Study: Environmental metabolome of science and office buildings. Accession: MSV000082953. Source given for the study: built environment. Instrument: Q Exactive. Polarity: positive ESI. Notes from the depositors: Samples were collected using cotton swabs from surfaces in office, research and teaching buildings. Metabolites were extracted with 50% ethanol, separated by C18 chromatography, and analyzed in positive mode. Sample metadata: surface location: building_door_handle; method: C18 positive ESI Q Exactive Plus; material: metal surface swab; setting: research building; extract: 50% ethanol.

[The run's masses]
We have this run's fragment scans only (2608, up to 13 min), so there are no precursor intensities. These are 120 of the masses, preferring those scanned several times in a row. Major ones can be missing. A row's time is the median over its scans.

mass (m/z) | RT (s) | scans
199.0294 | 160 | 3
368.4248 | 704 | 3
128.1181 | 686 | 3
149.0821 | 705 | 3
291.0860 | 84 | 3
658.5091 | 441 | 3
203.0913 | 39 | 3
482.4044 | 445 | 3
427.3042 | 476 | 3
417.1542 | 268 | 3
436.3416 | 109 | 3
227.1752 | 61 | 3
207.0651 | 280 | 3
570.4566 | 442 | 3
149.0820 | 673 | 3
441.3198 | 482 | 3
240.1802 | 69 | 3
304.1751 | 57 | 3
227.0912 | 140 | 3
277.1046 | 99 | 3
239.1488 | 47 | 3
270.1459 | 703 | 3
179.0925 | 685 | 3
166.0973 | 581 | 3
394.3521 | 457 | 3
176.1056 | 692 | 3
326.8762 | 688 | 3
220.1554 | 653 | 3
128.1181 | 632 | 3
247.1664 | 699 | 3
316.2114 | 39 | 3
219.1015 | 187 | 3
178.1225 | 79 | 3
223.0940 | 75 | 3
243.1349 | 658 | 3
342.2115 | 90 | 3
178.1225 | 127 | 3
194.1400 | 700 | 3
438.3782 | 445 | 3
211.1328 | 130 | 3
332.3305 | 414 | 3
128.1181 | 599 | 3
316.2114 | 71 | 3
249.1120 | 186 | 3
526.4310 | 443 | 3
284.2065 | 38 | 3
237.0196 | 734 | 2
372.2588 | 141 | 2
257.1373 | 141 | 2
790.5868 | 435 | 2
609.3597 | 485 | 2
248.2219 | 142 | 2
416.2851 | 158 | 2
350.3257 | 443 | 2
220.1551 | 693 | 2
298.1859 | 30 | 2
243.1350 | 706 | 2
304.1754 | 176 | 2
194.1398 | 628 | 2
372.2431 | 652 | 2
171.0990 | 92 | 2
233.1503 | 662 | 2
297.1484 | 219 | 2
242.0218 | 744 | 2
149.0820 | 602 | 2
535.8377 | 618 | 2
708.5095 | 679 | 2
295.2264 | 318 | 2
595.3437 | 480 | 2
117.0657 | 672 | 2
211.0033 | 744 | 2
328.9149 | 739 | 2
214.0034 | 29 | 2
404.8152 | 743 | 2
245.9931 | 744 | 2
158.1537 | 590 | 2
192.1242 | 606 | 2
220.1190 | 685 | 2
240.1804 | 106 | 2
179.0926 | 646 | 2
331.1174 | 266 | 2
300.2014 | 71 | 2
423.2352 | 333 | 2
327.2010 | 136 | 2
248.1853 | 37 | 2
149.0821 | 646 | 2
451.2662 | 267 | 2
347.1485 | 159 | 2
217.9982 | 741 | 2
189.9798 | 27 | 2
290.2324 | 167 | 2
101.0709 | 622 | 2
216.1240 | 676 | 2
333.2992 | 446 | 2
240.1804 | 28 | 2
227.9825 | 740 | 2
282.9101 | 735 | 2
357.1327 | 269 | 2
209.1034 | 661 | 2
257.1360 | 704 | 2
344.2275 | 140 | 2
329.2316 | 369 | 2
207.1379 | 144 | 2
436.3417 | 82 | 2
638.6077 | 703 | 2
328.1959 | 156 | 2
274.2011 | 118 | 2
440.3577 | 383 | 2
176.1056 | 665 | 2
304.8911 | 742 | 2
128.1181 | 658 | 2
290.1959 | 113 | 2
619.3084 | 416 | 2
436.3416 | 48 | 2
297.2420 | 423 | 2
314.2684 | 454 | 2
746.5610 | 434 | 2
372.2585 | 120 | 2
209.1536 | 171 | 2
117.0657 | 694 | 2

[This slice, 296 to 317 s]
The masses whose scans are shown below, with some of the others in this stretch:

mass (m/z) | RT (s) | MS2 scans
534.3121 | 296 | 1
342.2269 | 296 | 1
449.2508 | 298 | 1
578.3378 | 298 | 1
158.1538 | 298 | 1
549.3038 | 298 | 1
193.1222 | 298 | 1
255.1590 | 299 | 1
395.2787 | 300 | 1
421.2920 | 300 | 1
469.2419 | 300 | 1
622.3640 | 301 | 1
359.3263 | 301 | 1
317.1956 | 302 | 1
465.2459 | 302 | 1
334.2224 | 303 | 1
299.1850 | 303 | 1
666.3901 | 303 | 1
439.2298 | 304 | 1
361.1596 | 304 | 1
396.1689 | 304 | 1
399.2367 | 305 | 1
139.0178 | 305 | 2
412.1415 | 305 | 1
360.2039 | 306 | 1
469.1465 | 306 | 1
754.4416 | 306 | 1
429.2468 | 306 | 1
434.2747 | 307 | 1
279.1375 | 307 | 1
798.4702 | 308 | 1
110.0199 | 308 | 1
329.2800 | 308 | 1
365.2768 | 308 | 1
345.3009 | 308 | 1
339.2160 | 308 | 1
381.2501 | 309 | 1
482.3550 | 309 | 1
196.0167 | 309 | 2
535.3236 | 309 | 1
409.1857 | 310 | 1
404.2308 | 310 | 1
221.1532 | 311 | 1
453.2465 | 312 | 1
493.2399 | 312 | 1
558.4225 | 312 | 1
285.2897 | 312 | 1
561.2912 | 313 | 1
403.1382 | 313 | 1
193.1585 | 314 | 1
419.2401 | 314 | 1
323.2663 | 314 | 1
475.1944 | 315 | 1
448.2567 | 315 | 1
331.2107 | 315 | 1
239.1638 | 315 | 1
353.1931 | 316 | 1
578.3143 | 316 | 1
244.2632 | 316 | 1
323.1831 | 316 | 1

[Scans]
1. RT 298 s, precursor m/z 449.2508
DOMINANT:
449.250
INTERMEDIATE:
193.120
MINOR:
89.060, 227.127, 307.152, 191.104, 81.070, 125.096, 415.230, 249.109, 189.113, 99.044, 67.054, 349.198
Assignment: C23H38NaO7+; most likely C23H38O7 as [M+Na]+. No structure assigned. Estimated probability 0.75.
Peaks:
  67.054: C5H7+
  81.070: C6H9+
  89.060: C4H9O2+
  99.044: C5H7O2+
  125.096: C8H13O+
  189.113: C9H17O4+
  191.104: C10H16NaO2+
  193.120: C10H18NaO2+
  227.127: C12H19O4+
  249.109: C12H18NaO4+
  349.198: C18H30NaO5+ (C5H8O2 lost)
  449.250: C23H38NaO7+ precursor

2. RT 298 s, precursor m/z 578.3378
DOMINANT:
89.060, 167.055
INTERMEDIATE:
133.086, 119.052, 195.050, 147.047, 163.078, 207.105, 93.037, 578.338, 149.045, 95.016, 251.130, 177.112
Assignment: Small ions: 133.086 C6H13O3+, 89.060 C4H9O2+. Commonly read as 133.086 (polyethylene glycol unit), 89.060 (polyethylene glycol unit), though other structures fit.

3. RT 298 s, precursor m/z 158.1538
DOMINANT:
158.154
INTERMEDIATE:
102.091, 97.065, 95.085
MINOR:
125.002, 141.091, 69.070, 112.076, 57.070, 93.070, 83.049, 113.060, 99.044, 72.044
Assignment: C9H20NO+; most likely C9H19NO as [M+H]+. No structure assigned.

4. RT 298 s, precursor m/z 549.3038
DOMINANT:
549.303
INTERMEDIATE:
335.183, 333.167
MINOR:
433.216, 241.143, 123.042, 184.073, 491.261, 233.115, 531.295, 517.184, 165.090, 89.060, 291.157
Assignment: Neutral losses: H2O to 531.295. Small ions: 89.060 C4H9O2+. Commonly read as 89.060 (polyethylene glycol unit), though other structures fit.

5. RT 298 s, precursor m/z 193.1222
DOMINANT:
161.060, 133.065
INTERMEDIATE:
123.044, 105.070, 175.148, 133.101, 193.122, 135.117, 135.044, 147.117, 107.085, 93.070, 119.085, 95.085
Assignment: The ion is C12H17O2+. Estimated probability 1.00.
Peaks:
  93.070: C7H9+ (C5H8O2 lost)
  95.085: C7H11+ (C5H6O2 lost)
  105.070: C8H9+ (C4H8O2 lost)
  107.085: C8H11+ (C4H6O2 lost)
  119.085: C9H11+ (C3H6O2 lost)
  123.044: C7H7O2+ (C5H10 lost)
  133.065: C9H9O+ (C3H8O lost)
  133.101: C10H13+ (C2H4O2 lost)
  135.044: C8H7O2+ (C4H10 lost)
  135.117: C10H15+ (C2H2O2 lost)
  147.117: C11H15+ (CH2O2 lost)
  193.122: C12H17O2+ precursor

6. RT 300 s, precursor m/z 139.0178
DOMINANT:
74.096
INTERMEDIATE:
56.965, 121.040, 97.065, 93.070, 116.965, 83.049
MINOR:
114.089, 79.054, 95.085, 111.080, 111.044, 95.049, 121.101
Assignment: Not annotated.

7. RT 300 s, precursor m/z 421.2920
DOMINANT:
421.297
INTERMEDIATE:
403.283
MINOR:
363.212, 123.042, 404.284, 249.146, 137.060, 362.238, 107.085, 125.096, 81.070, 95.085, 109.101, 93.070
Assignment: Formula candidates: C23H42NaO5+ 0.55. If right, neutral C23H42O5, [M+Na]+. Under C23H42NaO5+: peaks explained: 403.283 C23H40NaO4+, 249.146 C13H22NaO3+, 137.060 C8H9O2+, 125.096 C8H13O+, 123.042 C5H8NaO2+, 109.101 C8H13+, 107.085 C8H11+, 95.085 C7H11+, 93.070 C7H9+, 81.070 C6H9+.

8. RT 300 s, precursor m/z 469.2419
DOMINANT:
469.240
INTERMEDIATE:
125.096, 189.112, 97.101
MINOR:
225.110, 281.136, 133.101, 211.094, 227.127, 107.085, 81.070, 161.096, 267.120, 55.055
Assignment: Best ion formula, uncertain: C22H38NaO9+.
Peaks:
  55.055: C4H7+
  81.070: C6H9+
  97.101: C7H13+
  107.085: C8H11+
  125.096: C8H13O+
  133.101: C10H13+
  161.096: C11H13O+
  189.112: C9H17O4+
  211.094: C9H16NaO4+
  225.110: C10H18NaO4+
  227.127: C12H19O4+
  267.120: C12H20NaO5+
  281.136: C13H22NaO5+ (C9H16O4 lost)
  469.240: C22H38NaO9+ precursor

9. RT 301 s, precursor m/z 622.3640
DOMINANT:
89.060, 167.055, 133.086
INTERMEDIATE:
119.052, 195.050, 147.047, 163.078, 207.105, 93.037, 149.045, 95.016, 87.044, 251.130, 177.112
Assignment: Small ions: 133.086 C6H13O3+, 89.060 C4H9O2+, 87.044 C4H7O2+. Commonly read as 133.086 (polyethylene glycol unit), 89.060 (polyethylene glycol unit), though other structures fit.

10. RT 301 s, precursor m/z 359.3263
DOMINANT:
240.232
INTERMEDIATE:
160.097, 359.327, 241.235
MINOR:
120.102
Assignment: [M]+ of C20H43N2O3; probably CCCCCCCCCCCC(=O)NCCC[N+](C)(C)CC(O)CO or a near isomer. Estimated probability 0.73. Likely class: Fatty Acyls.
Peaks:
  160.097: C7H14NO3+ (C13H29N lost)
  240.232: C15H30NO+ (C5H13NO2 lost)
  359.327: C20H43N2O3+ precursor

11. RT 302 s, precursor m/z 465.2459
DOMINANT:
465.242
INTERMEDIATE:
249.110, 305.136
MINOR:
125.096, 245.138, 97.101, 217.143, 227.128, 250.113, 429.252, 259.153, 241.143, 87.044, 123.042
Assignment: Small ions: 125.096 C8H13O+, 97.101 C7H13+, 87.044 C4H7O2+.

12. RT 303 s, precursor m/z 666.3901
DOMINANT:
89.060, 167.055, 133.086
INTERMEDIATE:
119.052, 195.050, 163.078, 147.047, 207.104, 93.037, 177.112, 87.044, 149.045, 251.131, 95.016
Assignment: Small ions: 133.086 C6H13O3+, 89.060 C4H9O2+, 87.044 C4H7O2+. Commonly read as 133.086 (polyethylene glycol unit), 89.060 (polyethylene glycol unit), though other structures fit. Formula candidates: C32H60NO11S+ 0.08.

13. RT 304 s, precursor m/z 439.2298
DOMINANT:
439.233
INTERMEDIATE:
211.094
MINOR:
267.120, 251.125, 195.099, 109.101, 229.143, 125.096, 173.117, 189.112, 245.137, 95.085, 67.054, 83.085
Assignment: Small ions: 173.117 C9H17O3+, 125.096 C8H13O+, 109.101 C8H13+, 95.085 C7H11+, 83.085 C6H11+, 67.054 C5H7+. Formula candidates: C21H36NaO8+ 0.16.

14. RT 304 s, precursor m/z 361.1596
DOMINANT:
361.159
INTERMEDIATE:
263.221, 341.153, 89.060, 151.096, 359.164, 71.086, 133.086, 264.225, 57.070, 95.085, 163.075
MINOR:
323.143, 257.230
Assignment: Best ion formula, uncertain: C18H30ClO3S+. Estimated probability 0.59.
Peaks:
  57.070: C4H9+
  71.086: C5H11+
  95.085: C7H11+
  163.075: C10H11O2+
  323.143: C15H28ClO3S+ (C3H2 lost)
  361.159: C18H30ClO3S+ precursor
Possible structures for C18H29ClO3S [M+H]+ (probability):
  2-chloro-4-dodecylbenzenesulfonic acid, CCCCCCCCCCCCc1ccc(S(=O)(=O)O)c(Cl)c1 6%
  4-dodecoxybenzenesulfonyl chloride, CCCCCCCCCCCCOc1ccc(S(=O)(=O)Cl)cc1 5%
  something else 89%

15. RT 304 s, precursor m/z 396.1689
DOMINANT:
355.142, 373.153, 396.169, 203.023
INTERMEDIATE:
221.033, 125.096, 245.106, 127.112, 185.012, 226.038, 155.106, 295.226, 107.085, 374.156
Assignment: Small ions: 155.106 C9H15O2+, 127.112 C8H15O+, 125.096 C8H13O+, 107.085 C8H11+.

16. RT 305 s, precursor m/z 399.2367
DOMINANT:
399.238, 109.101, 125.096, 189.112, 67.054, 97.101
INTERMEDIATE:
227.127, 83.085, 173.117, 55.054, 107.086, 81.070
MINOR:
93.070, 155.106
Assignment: C21H35O7+; most likely C21H34O7 as [M+H]+. No structure assigned. Estimated probability 0.72.
Peaks:
  55.054: C4H7+
  67.054: C5H7+
  81.070: C6H9+
  83.085: C6H11+
  93.070: C7H9+
  97.101: C7H13+
  107.086: C8H11+
  109.101: C8H13+
  125.096: C8H13O+
  155.106: C9H15O2+
  173.117: C9H17O3+
  189.112: C9H17O4+
  227.127: C12H19O4+ (C9H16O3 lost)
  399.238: C21H35O7+ precursor

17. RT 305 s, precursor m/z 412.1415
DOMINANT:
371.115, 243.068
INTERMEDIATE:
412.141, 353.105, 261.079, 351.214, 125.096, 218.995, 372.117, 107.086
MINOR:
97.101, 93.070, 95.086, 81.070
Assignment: Formula candidates: C19H26NO7S+ 0.55. Under C19H26NO7S+: assigned product ions: 371.115 C17H23O7S+, 353.105 C17H21O6S+, 261.079 C11H17O5S+, 243.068 C11H15O4S+, 218.995 C7H7O6S+, 125.096 C8H13O+, 107.086 C8H11+, 97.101 C7H13+, 95.086 C7H11+, 93.070 C7H9+, 81.070 C6H9+.

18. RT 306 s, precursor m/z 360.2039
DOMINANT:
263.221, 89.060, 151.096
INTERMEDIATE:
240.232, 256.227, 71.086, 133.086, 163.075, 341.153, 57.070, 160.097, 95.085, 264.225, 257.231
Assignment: Small ions: 160.097 C7H14NO3+, 151.096 C6H15O4+, 133.086 C6H13O3+, 95.085 C7H11+, 89.060 C4H9O2+, 71.086 C5H11+, 57.070 C4H9+. Commonly read as 133.086 (polyethylene glycol unit), 89.060 (polyethylene glycol unit), though other structures fit. Formula candidates: C16H31N3O4P+ 0.27.

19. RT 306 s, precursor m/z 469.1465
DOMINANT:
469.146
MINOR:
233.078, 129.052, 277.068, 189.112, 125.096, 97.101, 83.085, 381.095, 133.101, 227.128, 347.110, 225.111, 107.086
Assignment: C23H26NaO9+; most likely C23H26O9 as [M+Na]+. No structure assigned. Estimated probability 0.78.
Peaks:
  83.085: C6H11+
  97.101: C7H13+
  107.086: C8H11+
  125.096: C8H13O+
  129.052: C4H10NaO3+
  133.101: C10H13+
  189.112: C9H17O4+
  225.111: C12H17O4+
  227.128: C12H19O4+
  233.078: C11H14NaO4+
  277.068: C12H14NaO6+ (C11H12O3 lost)
  347.110: C16H20NaO7+ (C7H6O2 lost)
  381.095: C19H18NaO7+ (C4H8O2 lost)
  469.146: C23H26NaO9+ precursor

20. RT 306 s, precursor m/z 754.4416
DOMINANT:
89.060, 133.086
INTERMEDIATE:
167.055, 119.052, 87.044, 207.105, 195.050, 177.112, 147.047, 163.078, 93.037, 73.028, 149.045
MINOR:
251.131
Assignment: Small ions: 133.086 C6H13O3+, 89.060 C4H9O2+, 87.044 C4H7O2+, 73.028 C3H5O2+. Commonly read as 133.086 (polyethylene glycol unit), 89.060 (polyethylene glycol unit), though other structures fit.

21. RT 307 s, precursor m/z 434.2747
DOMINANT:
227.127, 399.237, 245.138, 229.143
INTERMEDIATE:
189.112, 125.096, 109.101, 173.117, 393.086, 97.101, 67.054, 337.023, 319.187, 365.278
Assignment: C21H40NO8+; most likely C21H36O8 as [M+NH4]+. No structure assigned. Estimated probability 0.97.
Peaks:
  67.054: C5H7+
  97.101: C7H13+
  109.101: C8H13+
  125.096: C8H13O+
  173.117: C9H17O3+
  189.112: C9H17O4+
  227.127: C12H19O4+
  229.143: C12H21O4+
  245.138: C12H21O5+ (C9H19NO3 lost)
  399.237: C21H35O7+ (H2O + NH3 lost)

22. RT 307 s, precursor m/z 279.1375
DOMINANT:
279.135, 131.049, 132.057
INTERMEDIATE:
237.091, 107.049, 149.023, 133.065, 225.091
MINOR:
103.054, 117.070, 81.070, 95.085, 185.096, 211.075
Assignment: Neutral losses: C3H6 to 237.091. Formula candidates: C19H19O2+ 0.85. Under C19H19O2+: assigned product ions: 237.091 C16H13O2+, 225.091 C15H13O2+, 211.075 C14H11O2+, 185.096 C13H13O+, 133.065 C9H9O+, 131.049 C9H7O+, 117.070 C9H9+, 107.049 C7H7O+, 103.054 C8H7+, 95.085 C7H11+, 81.070 C6H9+.

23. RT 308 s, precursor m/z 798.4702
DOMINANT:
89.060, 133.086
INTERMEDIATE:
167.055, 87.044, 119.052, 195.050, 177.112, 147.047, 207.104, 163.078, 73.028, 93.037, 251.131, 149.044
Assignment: Small ions: 149.044 C5H9O5+, 133.086 C6H13O3+, 89.060 C4H9O2+, 87.044 C4H7O2+, 73.028 C3H5O2+. Commonly read as 133.086 (polyethylene glycol unit), 89.060 (polyethylene glycol unit), though other structures fit.

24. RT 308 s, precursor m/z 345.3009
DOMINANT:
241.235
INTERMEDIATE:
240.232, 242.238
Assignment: Best ion formula, uncertain: C19H39N2O3+. What was isolated is the M+2 isotope of that ion.

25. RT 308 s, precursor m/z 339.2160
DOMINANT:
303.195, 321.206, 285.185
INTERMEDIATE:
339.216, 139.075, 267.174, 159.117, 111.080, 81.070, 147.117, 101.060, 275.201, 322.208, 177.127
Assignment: The ion is C19H31O5+. Estimated probability 0.99.
Peaks:
  81.070: C6H9+
  101.060: C5H9O2+
  111.080: C7H11O+
  139.075: C8H11O2+
  147.117: C11H15+ (C8H16O5 lost)
  159.117: C12H15+ (C7H16O5 lost)
  177.127: C12H17O+ (C7H14O4 lost)
  267.174: C19H23O+
  275.201: C18H27O2+ (CH2O2 + H2O lost)
  285.185: C19H25O2+ (3 H2O lost)
  303.195: C19H27O3+ (2 H2O lost)
  321.206: C19H29O4+ (H2O lost)
  339.216: C19H31O5+ precursor

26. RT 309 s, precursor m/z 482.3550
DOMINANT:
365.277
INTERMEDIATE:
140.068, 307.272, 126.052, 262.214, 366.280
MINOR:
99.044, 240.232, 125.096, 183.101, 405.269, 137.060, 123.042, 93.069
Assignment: Small ions: 125.096 C8H13O+, 99.044 C5H7O2+.

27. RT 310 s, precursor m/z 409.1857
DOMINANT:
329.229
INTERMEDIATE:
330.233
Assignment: C16H34NaO8S+; most likely C16H34O8S as [M+Na]+. No structure assigned. Another ion of the same compound would help confirm this. Estimated probability 0.89.
Peaks:
  329.229: C16H34NaO5+ (SO3 lost)

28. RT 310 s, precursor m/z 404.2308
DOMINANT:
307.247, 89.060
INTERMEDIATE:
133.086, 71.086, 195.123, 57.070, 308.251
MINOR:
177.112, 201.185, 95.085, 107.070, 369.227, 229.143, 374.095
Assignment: Appears at about the same time as scan 27, and the two masses fit one molecule, C16H34O8S, as [M+Na]+ there and [M+NH4]+ here. The ion is then C16H38NO8S+.
Peaks:
  57.070: C4H9+
  71.086: C5H11+
  89.060: C4H9O2+
  95.085: C7H11+
  107.070: C4H11O3+
  133.086: C6H13O3+
  177.112: C8H17O4+
  195.123: C8H19O5+
  201.185: C12H25O2+
  307.247: C16H35O5+ (H3NO3S lost)
Possible structures for C16H34O8S [M+NH4]+ (probability):
  CCCCCCCCOCCOCCOCCOCCOS(=O)(=O)O (in silico) 20%
  CCCCC(CC)COCCOCCOCCOCCOS(=O)(=O)O 4%
  something else 76%

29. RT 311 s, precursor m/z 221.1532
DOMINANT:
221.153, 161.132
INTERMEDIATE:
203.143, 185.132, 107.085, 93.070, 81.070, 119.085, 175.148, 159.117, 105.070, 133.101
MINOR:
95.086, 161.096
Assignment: C14H21O2+; most likely C14H20O2 as [M+H]+. No structure assigned. Estimated probability 0.86.
Peaks:
  81.070: C6H9+ (C8H12O2 lost)
  93.070: C7H9+ (C7H12O2 lost)
  95.086: C7H11+ (C7H10O2 lost)
  105.070: C8H9+ (C6H12O2 lost)
  107.085: C8H11+ (C6H10O2 lost)
  119.085: C9H11+ (C5H10O2 lost)
  133.101: C10H13+ (C4H8O2 lost)
  159.117: C12H15+ (C2H6O2 lost)
  161.096: C11H13O+ (C3H8O lost)
  161.132: C12H17+ (C2H4O2 lost)
  175.148: C13H19+ (CH2O2 lost)
  185.132: C14H17+ (2 H2O lost)
  203.143: C14H19O+ (H2O lost)
  221.153: C14H21O2+ precursor

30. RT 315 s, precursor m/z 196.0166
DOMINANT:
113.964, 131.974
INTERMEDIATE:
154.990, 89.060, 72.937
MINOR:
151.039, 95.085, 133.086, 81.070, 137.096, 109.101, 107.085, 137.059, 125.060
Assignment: Likely iron adduct ion: FeC6H10N3O+. Estimated probability 0.60.

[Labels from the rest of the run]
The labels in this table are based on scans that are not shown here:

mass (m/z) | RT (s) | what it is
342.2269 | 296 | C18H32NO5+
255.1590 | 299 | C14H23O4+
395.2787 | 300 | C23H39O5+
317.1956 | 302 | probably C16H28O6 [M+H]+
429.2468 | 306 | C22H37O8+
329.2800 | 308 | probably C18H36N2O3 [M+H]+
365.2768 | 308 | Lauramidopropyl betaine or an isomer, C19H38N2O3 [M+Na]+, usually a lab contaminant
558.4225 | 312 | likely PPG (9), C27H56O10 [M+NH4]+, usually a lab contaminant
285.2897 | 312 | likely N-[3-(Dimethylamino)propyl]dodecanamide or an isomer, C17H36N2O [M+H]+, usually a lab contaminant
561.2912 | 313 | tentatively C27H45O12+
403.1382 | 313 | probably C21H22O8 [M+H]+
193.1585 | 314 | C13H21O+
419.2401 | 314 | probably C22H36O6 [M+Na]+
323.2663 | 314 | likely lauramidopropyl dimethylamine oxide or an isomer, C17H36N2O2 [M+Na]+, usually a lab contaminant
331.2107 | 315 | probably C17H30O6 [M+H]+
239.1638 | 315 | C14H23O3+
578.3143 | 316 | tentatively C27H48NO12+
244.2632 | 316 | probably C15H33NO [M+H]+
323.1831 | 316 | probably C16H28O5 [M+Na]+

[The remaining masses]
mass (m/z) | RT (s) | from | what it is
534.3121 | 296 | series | likely a PEG-type polymer or detergent, one of a series 44.026 Da apart in neutral mass
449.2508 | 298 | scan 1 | probably C23H38O7 [M+Na]+
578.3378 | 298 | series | likely a PEG-type polymer or detergent, one of a series 44.026 Da apart in neutral mass
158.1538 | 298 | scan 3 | probably C9H19NO [M+H]+
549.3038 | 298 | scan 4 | unknown
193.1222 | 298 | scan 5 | C12H17O2+
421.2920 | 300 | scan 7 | unknown
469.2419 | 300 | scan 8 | tentatively C22H38NaO9+
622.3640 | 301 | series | likely a PEG-type polymer or detergent, one of a series 44.026 Da apart in neutral mass
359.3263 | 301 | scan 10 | likely CCCCCCCCCCCC(=O)NCCC[N+](C)(C)CC(O)CO or an isomer, C20H43N2O3 [M]+, usually a lab contaminant
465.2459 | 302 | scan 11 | unknown
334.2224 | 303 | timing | probably [M+NH4]+ of the molecule that gives 317.1956 (C16H28O6)
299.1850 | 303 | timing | probably [M+H-H2O]+ of the molecule that gives 317.1956 (C16H28O6)
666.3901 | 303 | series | likely a PEG-type polymer or detergent, one of a series 44.026 Da apart in neutral mass
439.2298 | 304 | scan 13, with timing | probably [M+Na]+ of the molecule that gives 434.2747 (C21H36O8)
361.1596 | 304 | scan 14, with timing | tentatively C18H30ClO3S+, though it may just be [M+2Na-H]+ of the molecule that gives 317.1956 (C16H28O6)
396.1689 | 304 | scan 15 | unknown
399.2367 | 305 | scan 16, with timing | probably [M+H-H2O]+ of the molecule that gives 434.2747 (C21H36O8)
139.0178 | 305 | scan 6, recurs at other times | unknown (perhaps background, or a peak's tail)
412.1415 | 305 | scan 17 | unknown
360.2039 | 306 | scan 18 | unknown
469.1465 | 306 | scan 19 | probably C23H26O9 [M+Na]+
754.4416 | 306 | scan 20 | unknown
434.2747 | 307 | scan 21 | probably C21H36O8 [M+NH4]+
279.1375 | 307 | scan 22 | unknown
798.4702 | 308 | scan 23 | unknown
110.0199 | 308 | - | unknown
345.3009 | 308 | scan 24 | perhaps an isotope peak of C19H39N2O3+
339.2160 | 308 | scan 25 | C19H31O5+
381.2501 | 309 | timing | probably [M+K]+ of the molecule that gives 365.2768 (Lauramidopropyl betaine or an isomer), usually a lab contaminant
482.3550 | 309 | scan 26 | unknown
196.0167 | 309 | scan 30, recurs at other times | probably an iron adduct ion (perhaps background, or a peak's tail)
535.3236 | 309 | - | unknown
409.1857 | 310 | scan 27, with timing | probably [M+Na]+ of the molecule that gives 404.2308 (C16H34O8S)
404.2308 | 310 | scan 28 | probably C16H34O8S [M+NH4]+
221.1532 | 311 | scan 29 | probably C14H20O2 [M+H]+
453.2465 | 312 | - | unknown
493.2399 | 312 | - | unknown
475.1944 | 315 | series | likely a PEG-type polymer or detergent, one of a series 44.026 Da apart in neutral mass
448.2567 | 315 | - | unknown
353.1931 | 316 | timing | probably [M+Na]+ of the molecule that gives 331.2107 (C17H30O6)

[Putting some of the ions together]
- At 302 s, 3 masses probably come from one molecule, C16H28O6: 317.1956 [M+H]+, 334.2224 [M+NH4]+ and 299.1850 [M+H-H2O]+.
- At 307 s, 3 masses probably come from one molecule, C21H36O8: 434.2747 [M+NH4]+, 439.2298 [M+Na]+ and 399.2367 [M+H-H2O]+.
- At 308 s, 2 masses probably come from one molecule, Lauramidopropyl betaine or an isomer (C19H38N2O3), usually a lab contaminant: 365.2768 [M+Na]+ and 381.2501 [M+K]+.
- At 310 s, 2 masses probably come from one molecule, C16H34O8S: 404.2308 [M+NH4]+ and 409.1857 [M+Na]+.
- At 315 s, 2 masses probably come from one molecule, C17H30O6: 331.2107 [M+H]+ and 353.1931 [M+Na]+.